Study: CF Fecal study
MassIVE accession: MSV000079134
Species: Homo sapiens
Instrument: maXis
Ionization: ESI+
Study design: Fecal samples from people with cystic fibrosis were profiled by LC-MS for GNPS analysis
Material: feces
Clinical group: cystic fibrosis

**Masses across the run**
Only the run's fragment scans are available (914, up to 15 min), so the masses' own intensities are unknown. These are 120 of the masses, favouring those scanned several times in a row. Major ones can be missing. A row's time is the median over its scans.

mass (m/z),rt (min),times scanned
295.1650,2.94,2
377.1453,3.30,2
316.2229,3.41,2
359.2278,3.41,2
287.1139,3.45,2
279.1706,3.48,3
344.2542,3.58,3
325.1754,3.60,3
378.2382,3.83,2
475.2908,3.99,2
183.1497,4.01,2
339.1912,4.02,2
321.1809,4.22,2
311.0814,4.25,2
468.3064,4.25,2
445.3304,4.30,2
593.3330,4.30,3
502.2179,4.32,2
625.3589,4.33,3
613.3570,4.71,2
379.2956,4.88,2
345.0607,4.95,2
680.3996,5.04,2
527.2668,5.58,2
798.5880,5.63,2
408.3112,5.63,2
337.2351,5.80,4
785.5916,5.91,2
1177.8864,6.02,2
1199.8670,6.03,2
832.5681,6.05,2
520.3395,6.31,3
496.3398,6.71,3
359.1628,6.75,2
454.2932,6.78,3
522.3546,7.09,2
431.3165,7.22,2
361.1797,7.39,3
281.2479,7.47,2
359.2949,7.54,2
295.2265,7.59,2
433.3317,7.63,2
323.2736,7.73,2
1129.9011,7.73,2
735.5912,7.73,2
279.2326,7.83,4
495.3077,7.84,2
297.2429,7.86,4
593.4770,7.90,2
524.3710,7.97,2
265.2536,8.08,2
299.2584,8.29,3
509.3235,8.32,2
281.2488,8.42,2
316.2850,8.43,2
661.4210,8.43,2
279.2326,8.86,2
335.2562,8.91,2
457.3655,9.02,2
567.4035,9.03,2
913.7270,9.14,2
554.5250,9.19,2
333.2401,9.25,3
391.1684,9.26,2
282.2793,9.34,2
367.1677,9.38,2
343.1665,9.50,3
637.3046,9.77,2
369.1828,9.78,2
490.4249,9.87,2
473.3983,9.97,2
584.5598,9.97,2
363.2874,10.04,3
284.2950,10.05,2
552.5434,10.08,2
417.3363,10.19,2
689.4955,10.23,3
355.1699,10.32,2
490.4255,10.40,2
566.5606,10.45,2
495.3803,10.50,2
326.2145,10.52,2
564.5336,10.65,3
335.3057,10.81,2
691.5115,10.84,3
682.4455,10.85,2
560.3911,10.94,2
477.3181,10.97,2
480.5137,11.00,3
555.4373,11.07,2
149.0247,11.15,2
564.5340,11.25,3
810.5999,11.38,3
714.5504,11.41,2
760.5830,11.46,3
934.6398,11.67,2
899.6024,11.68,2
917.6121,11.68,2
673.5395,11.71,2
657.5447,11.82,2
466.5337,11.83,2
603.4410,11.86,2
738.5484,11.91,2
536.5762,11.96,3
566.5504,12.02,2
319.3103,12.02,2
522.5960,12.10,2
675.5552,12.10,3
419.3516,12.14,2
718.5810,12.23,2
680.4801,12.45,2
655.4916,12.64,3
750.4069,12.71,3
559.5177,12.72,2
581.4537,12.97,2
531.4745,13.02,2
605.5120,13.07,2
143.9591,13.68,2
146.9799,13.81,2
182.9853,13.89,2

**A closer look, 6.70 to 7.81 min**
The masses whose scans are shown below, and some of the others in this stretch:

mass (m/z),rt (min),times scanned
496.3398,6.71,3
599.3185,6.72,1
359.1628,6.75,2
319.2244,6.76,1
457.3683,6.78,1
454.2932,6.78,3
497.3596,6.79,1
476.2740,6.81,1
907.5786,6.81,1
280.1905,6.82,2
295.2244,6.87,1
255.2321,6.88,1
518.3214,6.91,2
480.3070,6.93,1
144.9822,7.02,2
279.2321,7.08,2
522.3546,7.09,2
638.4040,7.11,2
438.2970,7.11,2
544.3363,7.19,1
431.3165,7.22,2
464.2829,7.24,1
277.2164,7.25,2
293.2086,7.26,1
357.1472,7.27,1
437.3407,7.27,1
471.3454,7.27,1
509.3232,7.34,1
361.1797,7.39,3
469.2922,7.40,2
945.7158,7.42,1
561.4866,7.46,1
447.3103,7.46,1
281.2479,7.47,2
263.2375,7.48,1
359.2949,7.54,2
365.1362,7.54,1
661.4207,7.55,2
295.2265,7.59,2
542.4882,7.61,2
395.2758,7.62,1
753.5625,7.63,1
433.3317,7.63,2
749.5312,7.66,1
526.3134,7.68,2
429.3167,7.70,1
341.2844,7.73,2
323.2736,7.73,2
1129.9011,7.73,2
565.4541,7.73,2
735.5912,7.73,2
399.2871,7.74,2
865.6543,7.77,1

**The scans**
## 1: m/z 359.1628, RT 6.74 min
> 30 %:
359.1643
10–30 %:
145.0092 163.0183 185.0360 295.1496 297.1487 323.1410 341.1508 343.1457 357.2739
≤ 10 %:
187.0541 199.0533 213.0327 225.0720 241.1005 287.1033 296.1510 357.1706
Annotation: Best ion formula, uncertain: C16H27N2O5S+. A better scan would help confirm this.

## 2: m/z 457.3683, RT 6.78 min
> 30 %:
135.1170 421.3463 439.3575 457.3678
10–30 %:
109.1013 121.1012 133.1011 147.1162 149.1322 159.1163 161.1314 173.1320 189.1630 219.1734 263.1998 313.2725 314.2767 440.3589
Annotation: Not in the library, but it fragments like 2a-Acetoxy-3,22-stictandione (CC(=O)OC1CC2(C)C(CCC3(C)C2CCC2C4(C)CCC(C)(C)C(=O)C4CCC23C)C(C)(C)C1=O) offset by -42.0106 = -C2H2O. Likely C30H48O3, observed as [M+H]+. The formula is firmer than the structure.
Assigned peaks:
- 109.1013: C8H13+
- 121.1012: C9H13+
- 133.1011: C10H13+
- 135.1170: C10H15+
- 147.1162: C11H15+
- 149.1322: C11H17+
- 159.1163: C12H15+
- 173.1320: C13H17+
- 189.1630: C14H21+
- 219.1734: C15H23O+
- 421.3463: C30H45O+ (2 H2O lost)
- 439.3575: C30H47O2+ (H2O lost)
- 457.3678: precursor

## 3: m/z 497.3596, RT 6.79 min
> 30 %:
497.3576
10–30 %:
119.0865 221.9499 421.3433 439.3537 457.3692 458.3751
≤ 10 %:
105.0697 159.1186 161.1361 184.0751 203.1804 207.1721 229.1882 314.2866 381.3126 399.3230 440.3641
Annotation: Fragments with one fitting formula: 105.0697 C8H9+. No formula scored well. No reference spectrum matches.

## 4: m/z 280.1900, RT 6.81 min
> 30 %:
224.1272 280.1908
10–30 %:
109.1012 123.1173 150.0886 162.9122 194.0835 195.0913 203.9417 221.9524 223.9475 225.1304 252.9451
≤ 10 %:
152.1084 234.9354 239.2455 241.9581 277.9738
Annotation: The ion is C16H26NO3+.

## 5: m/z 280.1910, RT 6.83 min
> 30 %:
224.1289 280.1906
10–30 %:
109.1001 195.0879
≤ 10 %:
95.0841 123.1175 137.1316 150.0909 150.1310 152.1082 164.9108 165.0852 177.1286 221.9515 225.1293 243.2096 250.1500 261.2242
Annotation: Likely formula C16H25NO3 ([M+H]+, ion C16H26NO3+).
Assigned peaks:
- 123.1175: C9H15+ (C7H11NO3 lost)
- 137.1316: C10H17+ (C6H9NO3 lost)
- 150.0909: C9H12NO+ (C7H14O2 lost)
- 195.0879: C10H13NO3+•
- 224.1289: C12H18NO3+ (C4H8 lost)
- 280.1906: precursor
Chance of each structure for C16H25NO3 [M+H]+:
- Axomadol, COc1cccc(C2(O)CC(O)CCC2CN(C)C)c1, p=0.16
- something else, p=0.84

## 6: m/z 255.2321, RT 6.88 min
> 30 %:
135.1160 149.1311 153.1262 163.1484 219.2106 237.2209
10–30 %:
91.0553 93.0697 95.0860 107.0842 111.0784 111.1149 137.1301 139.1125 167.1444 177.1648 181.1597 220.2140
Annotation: The ion is C16H31O2+. Another ion of the same compound would help confirm this.

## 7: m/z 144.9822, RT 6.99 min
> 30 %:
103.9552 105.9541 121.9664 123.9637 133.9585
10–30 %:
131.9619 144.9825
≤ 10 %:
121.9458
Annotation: Likely inorganic or metal-containing ion.

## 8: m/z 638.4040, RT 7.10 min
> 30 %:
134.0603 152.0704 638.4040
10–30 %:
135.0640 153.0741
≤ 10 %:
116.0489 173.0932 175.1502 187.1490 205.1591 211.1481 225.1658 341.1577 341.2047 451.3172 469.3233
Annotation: [M+H]+ of C38H55NO7; a weak lead is CNc1ccccc1C(=O)OC1CC2(C)C(O)CC3(C)C(C(=O)CC4C5(C)CCC(O)C(C)(CO)C5CCC43C)C2CC1(C)C=O or something close to it.
Assigned peaks:
- 116.0489: C8H6N+
- 134.0603: C8H8NO+
- 152.0704: C8H10NO2+
- 187.1490: C14H19+
- 205.1591: C14H21O+
- 211.1481: C16H19+
- 341.1577: C17H25O7+
- 638.4040: precursor
Chance of each structure for C38H55NO7 [M+H]+:
- CNc1ccccc1C(=O)OC1CC2(C)C(O)CC3(C)C(C(=O)CC4C5(C)CCC(O)C(C)(CO)C5CCC43C)C2CC1(C)C=O, p=0.31
- CNc1ccccc1C(=O)OC1CC2(C)C(O)CC3(C)C4(C)CCC5C(C)(CO)C(O)CCC5(C)C4CC4OC43C2CC1(C)C=O, p=0.18
- something else, p=0.51

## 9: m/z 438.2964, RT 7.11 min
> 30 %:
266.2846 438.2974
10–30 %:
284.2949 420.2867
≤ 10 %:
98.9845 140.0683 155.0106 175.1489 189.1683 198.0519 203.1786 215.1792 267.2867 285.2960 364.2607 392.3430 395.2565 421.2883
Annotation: A weak lead: LPE O-16:1, C21H44NO6P, [M+H]+.
Assigned peaks:
- 98.9845: H4O4P+
- 155.0106: C3H8O5P+
- 175.1489: C13H19+
- 198.0519: C5H13NO5P+
- 203.1786: C15H23+
- 215.1792: C16H23+
- 266.2846: C18H36N+ (C3H9O6P lost)
- 284.2949: C18H38NO+ (C3H7O5P lost)
- 364.2607: C18H39NO4P+ (C3H6O2 lost)
- 395.2565: C19H40O6P+ (C2H5N lost)
- 420.2867: C21H43NO5P+ (H2O lost)
- 438.2974: precursor

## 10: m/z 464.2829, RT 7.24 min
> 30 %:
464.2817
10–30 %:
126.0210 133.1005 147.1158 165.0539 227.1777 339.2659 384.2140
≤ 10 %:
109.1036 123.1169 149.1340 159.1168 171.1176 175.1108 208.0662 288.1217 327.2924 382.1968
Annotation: The ion is C26H42NO4S+.
Assigned peaks:
- 123.1169: C9H15+
- 126.0210: C2H8NO3S+
- 133.1005: C10H13+
- 147.1158: C11H15+
- 159.1168: C12H15+
- 165.0539: C9H9O3+
- 171.1176: C13H15+
- 175.1108: C12H15O+
- 288.1217: C16H18NO4+
- 327.2924: C23H37N+•
- 382.1968: C24H30O2S+•
- 464.2817: precursor

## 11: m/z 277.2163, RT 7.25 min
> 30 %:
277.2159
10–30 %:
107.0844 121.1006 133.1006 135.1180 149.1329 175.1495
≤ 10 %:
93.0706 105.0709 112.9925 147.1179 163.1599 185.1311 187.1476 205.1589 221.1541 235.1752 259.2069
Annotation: The ion is C18H29O2+.

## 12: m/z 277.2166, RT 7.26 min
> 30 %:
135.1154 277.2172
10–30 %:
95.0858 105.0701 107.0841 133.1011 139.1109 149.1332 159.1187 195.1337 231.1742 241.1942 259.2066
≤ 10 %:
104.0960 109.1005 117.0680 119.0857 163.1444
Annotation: The ion is C18H29O2+.
Assigned peaks:
- 95.0858: C7H11+ (C11H18O2 lost)
- 105.0701: C8H9+ (C10H20O2 lost)
- 109.1005: C8H13+ (C10H16O2 lost)
- 119.0857: C9H11+ (C9H18O2 lost)
- 133.1011: C10H13+ (C8H16O2 lost)
- 139.1109: C9H15O+ (C9H14O lost)
- 149.1332: C11H17+ (C7H12O2 lost)
- 231.1742: C16H23O+ (C2H6O lost)
- 241.1942: C18H25+ (2 H2O lost)
- 259.2066: C18H27O+ (H2O lost)
- 277.2172: precursor

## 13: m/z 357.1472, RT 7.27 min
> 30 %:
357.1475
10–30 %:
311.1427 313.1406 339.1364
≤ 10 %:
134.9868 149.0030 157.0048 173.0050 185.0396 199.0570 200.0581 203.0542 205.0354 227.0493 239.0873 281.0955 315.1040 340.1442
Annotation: Neutral losses: H2O to 339.1364, CH2O2 to 311.1427. No formula scored well. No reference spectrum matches.

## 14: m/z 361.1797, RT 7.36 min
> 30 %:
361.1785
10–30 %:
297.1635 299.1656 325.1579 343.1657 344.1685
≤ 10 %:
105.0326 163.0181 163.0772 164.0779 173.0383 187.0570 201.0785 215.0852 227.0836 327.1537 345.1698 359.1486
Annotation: Neutral losses: 2 H2O to 325.1579, CH2O2 + H2O to 297.1635. No formula scored well. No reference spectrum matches.

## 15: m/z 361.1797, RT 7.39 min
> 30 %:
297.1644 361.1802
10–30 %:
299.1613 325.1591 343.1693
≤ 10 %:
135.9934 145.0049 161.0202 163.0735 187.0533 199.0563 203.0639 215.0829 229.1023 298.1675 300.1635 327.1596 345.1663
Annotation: Neutral losses: H2O to 343.1693, 2 H2O to 325.1591, CH2O2 + H2O to 297.1644. No formula scored well. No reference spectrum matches.

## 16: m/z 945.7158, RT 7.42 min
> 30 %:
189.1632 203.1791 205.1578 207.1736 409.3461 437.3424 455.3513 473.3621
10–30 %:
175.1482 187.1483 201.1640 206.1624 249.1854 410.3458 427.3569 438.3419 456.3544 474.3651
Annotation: The ion is C60H97O8+.
Assigned peaks:
- 175.1482: C13H19+
- 187.1483: C14H19+
- 189.1632: C14H21+
- 201.1640: C15H21+
- 203.1791: C15H23+
- 205.1578: C14H21O+
- 207.1736: C14H23O+
- 249.1854: C16H25O2+
- 409.3461: C29H45O+
- 427.3569: C29H47O2+
- 437.3424: C30H45O2+
- 455.3513: C30H47O3+
- 473.3621: C30H49O4+

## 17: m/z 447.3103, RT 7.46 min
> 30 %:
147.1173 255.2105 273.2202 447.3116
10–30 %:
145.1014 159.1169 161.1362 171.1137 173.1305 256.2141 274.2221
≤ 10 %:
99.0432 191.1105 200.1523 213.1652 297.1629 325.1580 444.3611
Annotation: Fragments with one fitting formula: 159.1169 C12H15+, 147.1173 C11H15+, 145.1014 C11H13+. No formula scored well. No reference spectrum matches.

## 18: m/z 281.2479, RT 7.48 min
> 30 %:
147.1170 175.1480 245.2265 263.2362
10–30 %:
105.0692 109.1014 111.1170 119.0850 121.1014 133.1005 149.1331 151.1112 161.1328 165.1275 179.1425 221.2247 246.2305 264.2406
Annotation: Likely formula C18H32O2 ([M+H]+, ion C18H33O2+).
Assigned peaks:
- 105.0692: C8H9+
- 109.1014: C8H13+ (C10H20O2 lost)
- 111.1170: C8H15+ (C10H18O2 lost)
- 119.0850: C9H11+
- 121.1014: C9H13+ (C9H20O2 lost)
- 133.1005: C10H13+
- 147.1170: C11H15+
- 149.1331: C11H17+ (C7H16O2 lost)
- 151.1112: C10H15O+ (C8H18O lost)
- 165.1275: C11H17O+ (C7H16O lost)
- 179.1425: C12H19O+ (C6H14O lost)
- 245.2265: C18H29+ (2 H2O lost)
- 263.2362: C18H31O+ (H2O lost)

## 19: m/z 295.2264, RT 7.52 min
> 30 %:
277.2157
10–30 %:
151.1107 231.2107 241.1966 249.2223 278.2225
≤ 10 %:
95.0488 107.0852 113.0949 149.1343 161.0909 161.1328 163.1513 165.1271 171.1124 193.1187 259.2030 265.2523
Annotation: Likely formula C18H30O3 ([M+H]+, ion C18H31O3+).
Assigned peaks:
- 95.0488: C6H7O+
- 107.0852: C8H11+ (C10H20O3 lost)
- 151.1107: C10H15O+ (C8H16O2 lost)
- 161.1328: C12H17+ (C6H14O3 lost)
- 165.1271: C11H17O+ (C7H14O2 lost)
- 231.2107: C17H27+ (CH2O2 + H2O lost)
- 249.2223: C17H29O+ (CH2O2 lost)
- 277.2157: C18H29O2+ (H2O lost)
- 278.2225: C18H30O2+•

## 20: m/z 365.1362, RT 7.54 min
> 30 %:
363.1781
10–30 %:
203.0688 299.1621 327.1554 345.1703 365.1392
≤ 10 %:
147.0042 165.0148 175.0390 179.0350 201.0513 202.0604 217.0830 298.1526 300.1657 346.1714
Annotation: Best ion formula, uncertain: C20H22NaO5+. Another ion of the same compound would help confirm this. Much of the strong signal is not assigned to this ion.

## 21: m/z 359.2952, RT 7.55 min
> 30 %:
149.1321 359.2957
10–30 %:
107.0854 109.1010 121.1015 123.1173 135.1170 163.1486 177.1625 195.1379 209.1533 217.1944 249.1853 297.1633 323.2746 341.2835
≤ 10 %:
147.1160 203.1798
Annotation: [M+H-H2O]+ of C24H40O3; best candidate, uncertain: Lithocholic acid, CC(CCC(=O)O)C1CCC2C3CCC4CC(O)CCC4(C)C3CCC12C.
Assigned peaks:
- 107.0854: C8H11+
- 109.1010: C8H13+
- 121.1015: C9H13+
- 123.1173: C9H15+
- 135.1170: C10H15+
- 147.1160: C11H15+
- 149.1321: C11H17+
- 163.1486: C12H19+ (C12H20O2 lost)
- 195.1379: C12H19O2+ (C12H20 lost)
- 203.1798: C15H23+ (C9H16O2 lost)
- 209.1533: C13H21O2+ (C11H18 lost)
- 217.1944: C16H25+ (C8H14O2 lost)
- 249.1853: C16H25O2+ (C8H14 lost)
- 323.2746: C24H35+ (2 H2O lost)
- 341.2835: C24H37O+ (H2O lost)
- 359.2957: precursor
Chance of each structure for C24H40O3 [M+H-H2O]+:
- Lithocholic acid, CC(CCC(=O)O)C1CCC2C3CCC4CC(O)CCC4(C)C3CCC12C, p=0.51
- CC(CCC(=O)O)C1CCC2C3CCC4(O)CCCCC4(C)C3CCC12C, p=0.04
- CC(CCC(=O)O)C1CCC2C3CCC4CCCC(O)C4(C)C3CCC12C, p=0.04
- something else, p=0.41

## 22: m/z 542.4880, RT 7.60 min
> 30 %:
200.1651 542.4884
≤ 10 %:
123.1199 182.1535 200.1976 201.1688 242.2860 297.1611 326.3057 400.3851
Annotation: Best ion formula, uncertain: C31H64N3O4+.
Assigned peaks:
- 182.1535: C11H20NO+
- 200.1651: C11H22NO2+
- 326.3057: C20H40NO2+
- 542.4884: precursor

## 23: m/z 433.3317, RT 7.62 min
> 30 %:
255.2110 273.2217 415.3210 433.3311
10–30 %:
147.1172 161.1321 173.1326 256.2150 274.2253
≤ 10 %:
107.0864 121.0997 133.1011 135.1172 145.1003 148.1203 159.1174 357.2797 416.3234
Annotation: The ion is C27H45O4+.
Assigned peaks:
- 107.0864: C8H11+
- 133.1011: C10H13+
- 135.1172: C10H15+
- 145.1003: C11H13+
- 147.1172: C11H15+
- 159.1174: C12H15+
- 161.1321: C12H17+
- 173.1326: C13H17+
- 255.2110: C19H27+ (C8H18O4 lost)
- 273.2217: C19H29O+ (C8H16O3 lost)
- 357.2797: C24H37O2+ (C3H8O2 lost)
- 415.3210: C27H43O3+ (H2O lost)
- 433.3311: precursor

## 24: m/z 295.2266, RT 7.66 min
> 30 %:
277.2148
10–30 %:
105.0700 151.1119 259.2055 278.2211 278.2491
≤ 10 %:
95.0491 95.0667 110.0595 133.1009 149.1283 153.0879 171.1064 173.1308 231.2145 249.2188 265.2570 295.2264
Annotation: Likely formula C18H30O3 ([M+H]+, ion C18H31O3+).
Assigned peaks:
- 95.0491: C6H7O+
- 105.0700: C8H9+ (C10H22O3 lost)
- 133.1009: C10H13+ (C8H18O3 lost)
- 151.1119: C10H15O+ (C8H16O2 lost)
- 259.2055: C18H27O+ (2 H2O lost)
- 277.2148: C18H29O2+ (H2O lost)
- 295.2264: precursor

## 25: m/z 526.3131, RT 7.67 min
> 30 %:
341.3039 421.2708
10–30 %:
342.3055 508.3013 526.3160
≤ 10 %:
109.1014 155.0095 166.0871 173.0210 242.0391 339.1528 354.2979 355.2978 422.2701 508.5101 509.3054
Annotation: Likely the lipid LPS 18:0 (C24H48NO9P, [M+H]+).
Assigned peaks:
- 109.1014: C8H13+
- 155.0095: C3H8O5P+
- 166.0871: C9H12NO2+
- 173.0210: C3H10O6P+
- 341.3039: C21H41O3+ (C3H8NO6P lost)
- 421.2708: C21H42O6P+ (C3H7NO3 lost)
- 508.3013: C24H47NO8P+ (H2O lost)
- 526.3160: precursor

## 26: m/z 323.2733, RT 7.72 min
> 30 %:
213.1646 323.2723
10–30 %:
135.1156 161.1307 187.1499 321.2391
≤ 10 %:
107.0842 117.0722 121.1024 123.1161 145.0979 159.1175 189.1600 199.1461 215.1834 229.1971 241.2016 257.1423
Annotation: The ion is C24H35+. Another ion of the same compound would help confirm this.

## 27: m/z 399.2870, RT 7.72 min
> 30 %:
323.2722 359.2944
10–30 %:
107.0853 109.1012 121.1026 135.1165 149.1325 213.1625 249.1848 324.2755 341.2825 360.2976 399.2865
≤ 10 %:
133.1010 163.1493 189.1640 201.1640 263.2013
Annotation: Tentative: Lithocholic acid (C24H40O3, [M+Na]+), CC(CCC(=O)O)C1CCC2C3CCC4CC(O)CCC4(C)C3CCC12C, or a close isomer.
Assigned peaks:
- 107.0853: C8H11+
- 109.1012: C8H13+
- 133.1010: C10H13+
- 135.1165: C10H15+
- 149.1325: C11H17+
- 189.1640: C14H21+
- 201.1640: C15H21+ (C9H19NaO3 lost)
- 213.1625: C16H21+
- 249.1848: C16H25O2+ (C8H15NaO lost)
- 263.2013: C17H27O2+ (C7H13NaO lost)
- 359.2944: C24H39O2+ (HNaO lost)
- 399.2865: precursor

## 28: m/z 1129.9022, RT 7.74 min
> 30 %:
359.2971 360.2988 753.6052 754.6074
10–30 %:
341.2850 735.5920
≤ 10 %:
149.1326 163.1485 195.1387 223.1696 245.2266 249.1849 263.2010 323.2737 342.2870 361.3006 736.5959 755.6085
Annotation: Fragments with one fitting formula: 163.1485 C12H19+, 149.1326 C11H17+. No formula scored well. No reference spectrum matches.

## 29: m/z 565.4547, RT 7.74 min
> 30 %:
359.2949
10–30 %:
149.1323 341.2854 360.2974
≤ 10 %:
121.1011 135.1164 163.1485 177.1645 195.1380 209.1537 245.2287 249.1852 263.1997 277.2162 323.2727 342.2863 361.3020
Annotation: Fragments with one fitting formula: 163.1485 C12H19+, 149.1323 C11H17+, 135.1164 C10H15+. No formula scored well. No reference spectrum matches.

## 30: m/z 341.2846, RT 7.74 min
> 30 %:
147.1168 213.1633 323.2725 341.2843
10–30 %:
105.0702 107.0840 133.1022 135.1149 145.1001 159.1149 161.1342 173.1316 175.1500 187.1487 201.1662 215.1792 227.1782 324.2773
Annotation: Appears at about the same time as scan 27, and the two masses fit one molecule, C24H40O3, as [M+Na]+ there and [M+H-2H2O]+ here. The ion is then C24H37O+.
Assigned peaks:
- 105.0702: C8H9+
- 147.1168: C11H15+ (C13H22O lost)
- 173.1316: C13H17+ (C11H20O lost)
- 187.1487: C14H19+ (C10H18O lost)
- 213.1633: C16H21+ (C8H16O lost)
- 215.1792: C16H23+ (C8H14O lost)
- 227.1782: C17H23+ (C7H14O lost)
- 323.2725: C24H35+ (H2O lost)
- 341.2843: precursor

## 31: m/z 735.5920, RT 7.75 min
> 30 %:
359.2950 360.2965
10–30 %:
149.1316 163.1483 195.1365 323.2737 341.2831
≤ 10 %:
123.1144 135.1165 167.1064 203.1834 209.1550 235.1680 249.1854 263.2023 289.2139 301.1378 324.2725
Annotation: [M+H]+ of C48H78O5; a weak lead is CC(CCC(=O)OC1CCC2(C)C(CCC3C2CCC2(C)C(C(C)CCC(=O)O)CCC32)C1)C1CCC2C3CCC4CC(O)CCC4(C)C3CCC12C or something close to it.
Assigned peaks:
- 135.1165: C10H15+
- 149.1316: C11H17+
- 163.1483: C12H19+
- 167.1064: C10H15O2+
- 235.1680: C15H23O2+
- 249.1854: C16H25O2+
- 323.2737: C24H35+
- 341.2831: C24H37O+
- 359.2950: C24H39O2+
Chance of each structure for C48H78O5 [M+H]+:
- CC(CCC(=O)OC1CCC2(C)C(CCC3C2CCC2(C)C(C(C)CCC(=O)O)CCC32)C1)C1CCC2C3CCC4CC(O)CCC4(C)C3CCC12C, p=0.25
- CC(CCC(=O)OC(=O)CCC(C)C1CCC2C3CCC4CC(O)CCC4(C)C3CCC12C)C1CCC2C3CCC4CC(O)CCC4(C)C3CCC12C, p=0.04
- something else, p=0.71

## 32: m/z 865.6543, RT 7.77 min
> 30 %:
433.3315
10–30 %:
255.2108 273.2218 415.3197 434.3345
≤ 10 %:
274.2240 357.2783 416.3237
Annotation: The ion is C54H89O8+.
Assigned peaks:
- 255.2108: C19H27+
- 273.2218: C19H29O+
- 357.2783: C24H37O2+
- 415.3197: C27H43O3+
- 433.3315: C27H45O4+

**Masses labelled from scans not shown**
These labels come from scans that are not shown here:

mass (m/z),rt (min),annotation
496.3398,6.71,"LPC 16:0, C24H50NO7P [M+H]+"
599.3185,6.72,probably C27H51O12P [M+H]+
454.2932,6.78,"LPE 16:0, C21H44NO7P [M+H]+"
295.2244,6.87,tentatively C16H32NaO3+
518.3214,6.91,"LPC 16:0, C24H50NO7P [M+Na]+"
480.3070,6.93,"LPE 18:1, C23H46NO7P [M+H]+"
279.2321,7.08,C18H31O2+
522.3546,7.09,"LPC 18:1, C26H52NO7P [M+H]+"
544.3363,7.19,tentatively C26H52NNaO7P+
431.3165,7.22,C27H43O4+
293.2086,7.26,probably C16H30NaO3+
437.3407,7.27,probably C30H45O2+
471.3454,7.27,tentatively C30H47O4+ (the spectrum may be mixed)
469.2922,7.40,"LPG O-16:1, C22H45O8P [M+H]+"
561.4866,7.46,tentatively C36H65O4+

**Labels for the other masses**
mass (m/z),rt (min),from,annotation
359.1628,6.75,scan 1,tentatively C16H27N2O5S+
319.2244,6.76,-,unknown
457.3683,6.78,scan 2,probably C30H48O3 [M+H]+
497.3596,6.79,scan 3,unknown
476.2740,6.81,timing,probably [M+Na]+ of the molecule that gives 454.2932 (LPE 16:0)
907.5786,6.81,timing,probably [2M+H]+ of the molecule that gives 454.2932 (LPE 16:0)
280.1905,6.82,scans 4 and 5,probably C16H25NO3 [M+H]+
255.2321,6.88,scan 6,probably C16H31O2+
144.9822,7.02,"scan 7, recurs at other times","probably an inorganic or metal-containing ion (perhaps background, or a peak's tail)"
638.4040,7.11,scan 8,"tentatively CNc1ccccc1C(=O)OC1CC2(C)C(O)CC3(C)C(C(=O)CC4C5(C)CCC(O)C(C)(CO)C5CCC43C)C2CC1(C)C=O or an isomer, C38H55NO7 [M+H]+"
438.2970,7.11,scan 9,"tentatively LPE O-16:1, C21H44NO6P [M+H]+"
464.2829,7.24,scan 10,C26H42NO4S+
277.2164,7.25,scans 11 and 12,probably C18H29O2+
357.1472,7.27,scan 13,unknown
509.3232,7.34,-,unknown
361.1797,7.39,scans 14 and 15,unknown
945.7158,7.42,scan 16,C60H97O8+
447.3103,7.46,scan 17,unknown
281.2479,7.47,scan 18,probably C18H32O2 [M+H]+
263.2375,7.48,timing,probably [M+H-H2O]+ of the molecule that gives 281.2479 (C18H32O2)
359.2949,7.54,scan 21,"tentatively Lithocholic acid, C24H40O3 [M+H-H2O]+"
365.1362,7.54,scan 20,tentatively C20H22NaO5+ (the spectrum may be mixed)
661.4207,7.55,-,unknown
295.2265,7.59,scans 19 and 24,probably C18H30O3 [M+H]+
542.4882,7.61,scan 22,tentatively C31H64N3O4+
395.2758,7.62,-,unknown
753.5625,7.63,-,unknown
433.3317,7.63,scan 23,C27H45O4+
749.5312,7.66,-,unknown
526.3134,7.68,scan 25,"likely LPS 18:0, C24H48NO9P [M+H]+"
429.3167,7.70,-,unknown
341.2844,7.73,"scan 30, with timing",probably [M+H-2H2O]+ of the molecule that gives 399.2871 (tentatively Lithocholic acid or an isomer)
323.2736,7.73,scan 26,probably C24H35+
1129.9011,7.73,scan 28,unknown
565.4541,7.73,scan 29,unknown
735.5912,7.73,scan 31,"tentatively CC(CCC(=O)OC1CCC2(C)C(CCC3C2CCC2(C)C(C(C)CCC(=O)O)CCC32)C1)C1CCC2C3CCC4CC(O)CCC4(C)C3CCC12C or an isomer, C48H78O5 [M+H]+"
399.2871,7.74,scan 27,"tentatively Lithocholic acid or an isomer, C24H40O3 [M+Na]+"
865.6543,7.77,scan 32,C54H89O8+

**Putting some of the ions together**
- At 6.78 min, 3 masses probably come from one molecule, LPE 16:0 (C21H44NO7P): 454.2932 [M+H]+, 476.2740 [M+Na]+ and 907.5786 [2M+H]+.
- At 7.47 min, 2 masses probably come from one molecule, C18H32O2: 281.2479 [M+H]+ and 263.2375 [M+H-H2O]+.
- At 7.74 min, 2 masses probably come from one molecule, tentatively Lithocholic acid or an isomer (C24H40O3): 399.2871 [M+Na]+ and 341.2844 [M+H-2H2O]+.